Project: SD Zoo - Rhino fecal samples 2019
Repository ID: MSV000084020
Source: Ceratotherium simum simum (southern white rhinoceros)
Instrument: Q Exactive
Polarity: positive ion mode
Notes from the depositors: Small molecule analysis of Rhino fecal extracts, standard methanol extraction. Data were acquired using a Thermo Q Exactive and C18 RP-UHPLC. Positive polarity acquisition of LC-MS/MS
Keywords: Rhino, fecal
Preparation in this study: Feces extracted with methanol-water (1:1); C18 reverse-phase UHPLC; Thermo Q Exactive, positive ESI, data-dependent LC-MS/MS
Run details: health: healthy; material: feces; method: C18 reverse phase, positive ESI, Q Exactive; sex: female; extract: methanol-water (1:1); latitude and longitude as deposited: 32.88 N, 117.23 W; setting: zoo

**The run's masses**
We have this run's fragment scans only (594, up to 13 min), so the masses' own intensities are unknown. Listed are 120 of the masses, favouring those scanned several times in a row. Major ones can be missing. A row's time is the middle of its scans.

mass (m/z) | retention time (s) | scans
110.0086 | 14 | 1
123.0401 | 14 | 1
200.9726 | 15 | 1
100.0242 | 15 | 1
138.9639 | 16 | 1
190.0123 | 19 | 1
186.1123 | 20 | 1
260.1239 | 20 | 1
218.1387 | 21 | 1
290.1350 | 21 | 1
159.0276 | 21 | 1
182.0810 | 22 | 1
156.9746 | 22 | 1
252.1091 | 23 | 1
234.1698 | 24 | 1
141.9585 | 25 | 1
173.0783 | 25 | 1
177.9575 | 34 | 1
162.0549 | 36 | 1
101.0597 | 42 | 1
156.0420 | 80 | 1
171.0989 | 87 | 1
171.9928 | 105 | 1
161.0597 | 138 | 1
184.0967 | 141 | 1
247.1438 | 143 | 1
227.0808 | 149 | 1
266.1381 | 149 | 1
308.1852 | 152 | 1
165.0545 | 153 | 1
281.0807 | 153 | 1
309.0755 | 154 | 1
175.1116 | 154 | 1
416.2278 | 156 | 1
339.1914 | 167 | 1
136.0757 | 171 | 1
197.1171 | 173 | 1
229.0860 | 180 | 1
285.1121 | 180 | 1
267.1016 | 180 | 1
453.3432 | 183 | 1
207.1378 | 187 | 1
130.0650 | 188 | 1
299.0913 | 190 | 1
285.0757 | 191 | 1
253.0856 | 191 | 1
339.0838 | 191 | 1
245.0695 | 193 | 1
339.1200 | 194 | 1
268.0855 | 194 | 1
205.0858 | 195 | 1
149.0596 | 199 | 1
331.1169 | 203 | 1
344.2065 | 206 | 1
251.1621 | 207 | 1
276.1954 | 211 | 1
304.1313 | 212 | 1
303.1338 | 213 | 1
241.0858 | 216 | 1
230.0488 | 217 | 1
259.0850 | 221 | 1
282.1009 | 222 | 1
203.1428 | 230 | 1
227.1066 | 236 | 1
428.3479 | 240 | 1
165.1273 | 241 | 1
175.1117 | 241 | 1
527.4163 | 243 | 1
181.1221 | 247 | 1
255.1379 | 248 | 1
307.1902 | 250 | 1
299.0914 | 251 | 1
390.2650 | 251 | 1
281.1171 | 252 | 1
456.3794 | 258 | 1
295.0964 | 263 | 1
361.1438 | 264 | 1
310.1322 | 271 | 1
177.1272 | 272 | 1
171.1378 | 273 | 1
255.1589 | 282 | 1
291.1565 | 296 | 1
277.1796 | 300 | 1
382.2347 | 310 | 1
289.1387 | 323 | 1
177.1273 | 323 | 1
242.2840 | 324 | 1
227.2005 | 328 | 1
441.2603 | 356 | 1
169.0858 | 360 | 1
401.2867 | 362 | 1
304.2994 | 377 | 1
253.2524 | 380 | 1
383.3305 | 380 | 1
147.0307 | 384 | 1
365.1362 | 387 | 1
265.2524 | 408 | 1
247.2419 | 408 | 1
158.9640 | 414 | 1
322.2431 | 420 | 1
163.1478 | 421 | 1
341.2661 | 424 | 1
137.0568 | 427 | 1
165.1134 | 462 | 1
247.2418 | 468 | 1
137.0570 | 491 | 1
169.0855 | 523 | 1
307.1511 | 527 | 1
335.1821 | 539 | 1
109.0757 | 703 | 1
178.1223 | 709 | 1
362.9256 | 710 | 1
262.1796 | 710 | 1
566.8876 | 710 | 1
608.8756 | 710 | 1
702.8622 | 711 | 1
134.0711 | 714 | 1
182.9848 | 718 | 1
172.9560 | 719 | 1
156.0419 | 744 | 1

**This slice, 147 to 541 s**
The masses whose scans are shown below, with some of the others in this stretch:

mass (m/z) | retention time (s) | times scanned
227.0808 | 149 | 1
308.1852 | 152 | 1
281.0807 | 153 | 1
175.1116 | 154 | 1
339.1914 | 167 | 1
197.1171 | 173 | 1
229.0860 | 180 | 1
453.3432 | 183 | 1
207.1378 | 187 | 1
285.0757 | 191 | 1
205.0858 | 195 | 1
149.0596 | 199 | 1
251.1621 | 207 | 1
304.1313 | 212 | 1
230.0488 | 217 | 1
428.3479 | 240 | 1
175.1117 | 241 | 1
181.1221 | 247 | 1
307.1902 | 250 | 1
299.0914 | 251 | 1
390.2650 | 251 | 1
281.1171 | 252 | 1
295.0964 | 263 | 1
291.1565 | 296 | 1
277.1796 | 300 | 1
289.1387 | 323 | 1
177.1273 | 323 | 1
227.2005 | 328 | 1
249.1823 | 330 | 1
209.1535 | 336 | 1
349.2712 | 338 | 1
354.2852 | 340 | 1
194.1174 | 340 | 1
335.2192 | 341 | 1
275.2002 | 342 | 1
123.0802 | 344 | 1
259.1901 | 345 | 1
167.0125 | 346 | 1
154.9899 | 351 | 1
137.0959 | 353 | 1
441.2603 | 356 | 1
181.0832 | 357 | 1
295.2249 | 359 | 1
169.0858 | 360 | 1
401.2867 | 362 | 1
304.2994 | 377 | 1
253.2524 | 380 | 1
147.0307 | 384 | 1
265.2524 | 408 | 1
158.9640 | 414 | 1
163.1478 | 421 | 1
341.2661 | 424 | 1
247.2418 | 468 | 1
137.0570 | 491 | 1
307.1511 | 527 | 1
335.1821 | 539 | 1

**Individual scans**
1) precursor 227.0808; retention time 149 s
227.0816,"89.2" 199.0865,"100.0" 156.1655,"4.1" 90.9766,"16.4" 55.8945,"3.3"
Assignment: Likely formula C13H10N2O2 ([M+H]+, ion C13H11N2O2+). A better scan would help confirm this.
Peak formulas, by exact mass: 199.0865 = C12H11N2O+; 227.0816 = C13H11N2O2+ (precursor)

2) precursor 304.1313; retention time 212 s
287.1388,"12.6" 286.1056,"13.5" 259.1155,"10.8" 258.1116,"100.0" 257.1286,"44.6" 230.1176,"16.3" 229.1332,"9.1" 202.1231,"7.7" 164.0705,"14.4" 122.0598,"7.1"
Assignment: Low-mass fragments fit 122.0598 C7H8NO+. No formula scored well. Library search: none.

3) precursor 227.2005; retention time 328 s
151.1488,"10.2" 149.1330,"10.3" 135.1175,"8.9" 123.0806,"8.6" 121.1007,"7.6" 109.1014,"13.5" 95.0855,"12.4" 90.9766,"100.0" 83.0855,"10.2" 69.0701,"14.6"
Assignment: Likely formula C14H26O2 ([M+H]+, ion C14H27O2+). Some main peaks are unassigned, so the spectrum may be mixed.

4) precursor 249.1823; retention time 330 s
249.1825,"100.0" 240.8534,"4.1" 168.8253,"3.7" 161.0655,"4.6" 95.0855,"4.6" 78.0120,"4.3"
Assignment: Appears at about the same time as scan 3, and the two masses fit one molecule, C14H26O2, as [M+H]+ there and [M+Na]+ here. The ion is then C14H26NaO2+.

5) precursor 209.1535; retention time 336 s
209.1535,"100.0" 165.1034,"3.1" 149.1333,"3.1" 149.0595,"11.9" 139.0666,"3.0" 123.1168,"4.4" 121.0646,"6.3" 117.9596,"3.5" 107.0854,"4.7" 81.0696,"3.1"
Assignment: Tentative composition C13H21O2+.

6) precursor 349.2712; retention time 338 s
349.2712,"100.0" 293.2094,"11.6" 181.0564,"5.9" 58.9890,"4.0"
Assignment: Tentative composition C20H38NaO3+. Another ion of the same compound would help confirm this.
Peak formulas, by exact mass: 293.2094 = C16H30NaO3+; 349.2712 = C20H38NaO3+ (precursor)

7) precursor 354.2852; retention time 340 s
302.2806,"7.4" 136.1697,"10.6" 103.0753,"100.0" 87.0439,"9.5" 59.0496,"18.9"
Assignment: Likely formula C17H36O6 ([M+NH4]+, ion C17H40NO6+). A better scan would help confirm this.
Structure candidates for C17H36O6 [M+NH4]+, most likely first: CCCCOCCOCCOCOCCOCCOCCCC: 38%; other: 62%
Peak formulas, by exact mass: 59.0496 = C3H7O+; 87.0439 = C4H7O2+; 103.0753 = C5H11O2+

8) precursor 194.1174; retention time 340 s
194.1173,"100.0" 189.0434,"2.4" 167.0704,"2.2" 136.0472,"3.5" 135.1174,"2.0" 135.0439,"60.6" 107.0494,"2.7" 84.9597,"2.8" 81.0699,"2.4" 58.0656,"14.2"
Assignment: [M]+ of C11H16NO2; best candidate, uncertain: (4-carboxyphenyl)methyl-trimethylazanium, C[N+](C)(C)Cc1ccc(C(=O)O)cc1.
Structure candidates for C11H16NO2 [M]+, most likely first: (4-carboxyphenyl)methyl-trimethylazanium, C[N+](C)(C)Cc1ccc(C(=O)O)cc1: 56%; (3-carboxyphenyl)methyl-trimethylazanium, C[N+](C)(C)Cc1cccc(C(=O)O)c1: 6%; other: 38%
Peak formulas, by exact mass: 58.0656 = C3H8N+; 107.0494 = C7H7O+; 135.0439 = C8H7O2+; 194.1173 = C11H16NO2+ (precursor)

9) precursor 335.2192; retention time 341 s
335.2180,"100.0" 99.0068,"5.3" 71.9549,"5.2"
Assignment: Likely formula C18H32O4 ([M+Na]+, ion C18H32NaO4+). A better scan would help confirm this.
Peak formulas, by exact mass: 99.0068 = C4H3O3+; 335.2180 = C18H32NaO4+ (precursor)

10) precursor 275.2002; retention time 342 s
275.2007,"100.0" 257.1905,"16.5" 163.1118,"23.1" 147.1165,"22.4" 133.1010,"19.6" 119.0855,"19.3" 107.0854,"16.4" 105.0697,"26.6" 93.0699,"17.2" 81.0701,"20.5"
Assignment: Precursor loses H2O to 257.1905. Low-mass fragments fit 163.1118 C11H15O+, 147.1165 C11H15+, 133.1010 C10H13+, 119.0855 C9H11+, 107.0854 C8H11+, 105.0697 C8H9+, 93.0699 C7H9+, 81.0701 C6H9+. No formula scored well. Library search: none.

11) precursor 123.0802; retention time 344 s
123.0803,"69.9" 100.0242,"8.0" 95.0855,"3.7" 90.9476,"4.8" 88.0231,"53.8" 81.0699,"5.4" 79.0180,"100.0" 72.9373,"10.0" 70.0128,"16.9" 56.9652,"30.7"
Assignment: Likely formula C8H10O ([M+H]+, ion C8H11O+).

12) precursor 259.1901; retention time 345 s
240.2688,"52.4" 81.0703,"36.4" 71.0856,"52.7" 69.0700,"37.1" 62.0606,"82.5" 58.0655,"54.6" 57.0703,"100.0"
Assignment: Likely formula C14H26O4 ([M+H]+, ion C14H27O4+). A better scan would help confirm this.
Structure candidates for C14H26O4 [M+H]+, most likely first: Valproate pivoxil, CCCC(CCC)C(=O)OCOC(=O)C(C)(C)C: 28%; other: 72%
Peak formulas, by exact mass: 57.0703 = C4H9+; 69.0700 = C5H9+; 71.0856 = C5H11+; 81.0703 = C6H9+

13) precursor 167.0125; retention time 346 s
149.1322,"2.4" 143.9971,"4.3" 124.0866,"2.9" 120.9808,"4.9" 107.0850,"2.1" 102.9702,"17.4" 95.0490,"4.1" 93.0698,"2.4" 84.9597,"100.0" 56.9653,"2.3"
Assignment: Likely inorganic or metal-containing ion.

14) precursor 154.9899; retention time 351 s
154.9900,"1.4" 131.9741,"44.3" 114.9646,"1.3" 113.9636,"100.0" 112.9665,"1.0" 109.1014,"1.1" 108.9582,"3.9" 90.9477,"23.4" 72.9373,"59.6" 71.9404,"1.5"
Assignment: Likely inorganic or metal-containing ion.

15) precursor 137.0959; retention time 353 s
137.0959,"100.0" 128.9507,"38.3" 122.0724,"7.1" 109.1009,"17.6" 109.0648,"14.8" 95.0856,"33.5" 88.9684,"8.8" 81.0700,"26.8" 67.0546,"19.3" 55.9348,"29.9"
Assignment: Composition C9H13O+; not identified further.
Peak formulas, by exact mass: 67.0546 = C5H7+; 81.0700 = C6H9+; 95.0856 = C7H11+; 109.0648 = C7H9O+; 109.1009 = C8H13+; 122.0724 = C8H10O+•; 137.0959 = C9H13O+ (precursor)

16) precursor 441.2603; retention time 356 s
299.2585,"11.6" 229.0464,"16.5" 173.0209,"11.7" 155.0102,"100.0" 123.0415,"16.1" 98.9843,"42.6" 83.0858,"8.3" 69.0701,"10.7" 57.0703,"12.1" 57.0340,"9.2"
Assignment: A weak lead: LPG O-14:1, C20H41O8P, [M+H]+.
Peak formulas, by exact mass: 57.0340 = C3H5O+; 57.0703 = C4H9+; 69.0701 = C5H9+; 83.0858 = C6H11+; 98.9843 = H4O4P+; 155.0102 = C3H8O5P+; 173.0209 = C3H10O6P+; 229.0464 = C6H14O7P+; 299.2585 = C18H35O3+

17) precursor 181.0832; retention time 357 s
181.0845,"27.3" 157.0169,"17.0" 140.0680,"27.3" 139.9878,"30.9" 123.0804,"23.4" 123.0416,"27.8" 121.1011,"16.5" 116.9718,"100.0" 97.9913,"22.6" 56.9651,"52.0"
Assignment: No formula scored well. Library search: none.

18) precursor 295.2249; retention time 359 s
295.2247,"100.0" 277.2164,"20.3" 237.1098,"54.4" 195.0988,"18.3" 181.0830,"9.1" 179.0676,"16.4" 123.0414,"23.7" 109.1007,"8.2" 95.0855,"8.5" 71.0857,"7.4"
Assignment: Low-mass fragments fit 109.1007 C8H13+, 95.0855 C7H11+, 71.0857 C5H11+. No formula scored well. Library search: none.

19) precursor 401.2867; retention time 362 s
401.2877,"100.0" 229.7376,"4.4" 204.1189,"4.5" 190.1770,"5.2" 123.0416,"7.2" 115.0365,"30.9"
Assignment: Likely formula C20H42O6 ([M+Na]+, ion C20H42NaO6+). A better scan would help confirm this.
Peak formulas, by exact mass: 115.0365 = C3H8NaO3+; 401.2877 = C20H42NaO6+ (precursor)

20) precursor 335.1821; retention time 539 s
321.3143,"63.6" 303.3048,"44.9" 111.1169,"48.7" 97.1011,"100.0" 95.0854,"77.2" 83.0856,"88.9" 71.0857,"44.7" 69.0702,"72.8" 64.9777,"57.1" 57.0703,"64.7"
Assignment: Low-mass fragments fit 111.1169 C8H15+, 97.1011 C7H13+, 95.0854 C7H11+, 83.0856 C6H11+, 71.0857 C5H11+, 69.0702 C5H9+, 57.0703 C4H9+. No formula scored well. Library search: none.

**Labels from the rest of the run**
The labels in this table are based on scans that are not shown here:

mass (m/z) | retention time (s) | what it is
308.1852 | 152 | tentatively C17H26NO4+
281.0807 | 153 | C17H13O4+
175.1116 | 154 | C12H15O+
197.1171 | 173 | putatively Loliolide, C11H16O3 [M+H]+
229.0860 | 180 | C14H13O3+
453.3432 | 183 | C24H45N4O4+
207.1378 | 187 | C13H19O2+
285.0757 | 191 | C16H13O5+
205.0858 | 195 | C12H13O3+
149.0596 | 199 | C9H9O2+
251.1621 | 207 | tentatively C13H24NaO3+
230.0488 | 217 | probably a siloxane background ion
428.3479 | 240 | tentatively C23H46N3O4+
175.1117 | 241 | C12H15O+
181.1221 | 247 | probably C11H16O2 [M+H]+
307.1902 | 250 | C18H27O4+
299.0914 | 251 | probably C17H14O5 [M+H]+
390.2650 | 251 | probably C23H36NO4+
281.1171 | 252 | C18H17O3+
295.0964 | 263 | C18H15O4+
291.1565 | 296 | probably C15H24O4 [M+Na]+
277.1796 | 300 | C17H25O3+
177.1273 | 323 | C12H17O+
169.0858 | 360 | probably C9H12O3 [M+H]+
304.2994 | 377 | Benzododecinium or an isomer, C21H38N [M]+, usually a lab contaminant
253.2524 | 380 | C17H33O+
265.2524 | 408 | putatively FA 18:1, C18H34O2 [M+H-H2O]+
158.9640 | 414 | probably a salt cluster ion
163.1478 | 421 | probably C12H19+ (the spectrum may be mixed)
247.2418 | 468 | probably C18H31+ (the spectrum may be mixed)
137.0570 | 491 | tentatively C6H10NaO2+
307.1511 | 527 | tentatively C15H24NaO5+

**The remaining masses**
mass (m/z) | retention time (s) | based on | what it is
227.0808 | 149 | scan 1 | probably C13H10N2O2 [M+H]+
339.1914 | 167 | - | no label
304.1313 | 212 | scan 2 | no label
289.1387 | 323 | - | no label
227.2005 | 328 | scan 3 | probably C14H26O2 [M+H]+ (the spectrum may be mixed)
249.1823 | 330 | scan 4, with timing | probably [M+Na]+ of the molecule that gives 227.2005 (C14H26O2)
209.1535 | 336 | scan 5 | tentatively C13H21O2+
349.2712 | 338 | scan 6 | tentatively C20H38NaO3+
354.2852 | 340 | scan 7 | probably C17H36O6 [M+NH4]+
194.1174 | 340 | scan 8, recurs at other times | tentatively (4-carboxyphenyl)methyl-trimethylazanium, C11H16NO2 [M]+, usually a lab contaminant (perhaps background, or a peak's tail)
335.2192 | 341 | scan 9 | probably C18H32O4 [M+Na]+
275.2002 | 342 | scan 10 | no label
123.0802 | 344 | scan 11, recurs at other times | probably C8H10O [M+H]+ (perhaps background, or a peak's tail)
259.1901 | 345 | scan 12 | probably C14H26O4 [M+H]+
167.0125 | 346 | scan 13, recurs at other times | probably an inorganic or metal-containing ion (perhaps background, or a peak's tail)
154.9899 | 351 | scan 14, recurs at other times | probably an inorganic or metal-containing ion (perhaps background, or a peak's tail)
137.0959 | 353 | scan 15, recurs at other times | C9H13O+ (perhaps background, or a peak's tail)
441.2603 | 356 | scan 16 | tentatively LPG O-14:1, C20H41O8P [M+H]+
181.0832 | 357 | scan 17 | no label
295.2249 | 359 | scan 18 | no label
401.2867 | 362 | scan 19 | probably C20H42O6 [M+Na]+
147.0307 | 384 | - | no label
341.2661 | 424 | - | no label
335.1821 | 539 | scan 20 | no label

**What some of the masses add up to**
- At 328 s, 2 masses probably come from one molecule, C14H26O2: 227.2005 [M+H]+ and 249.1823 [M+Na]+.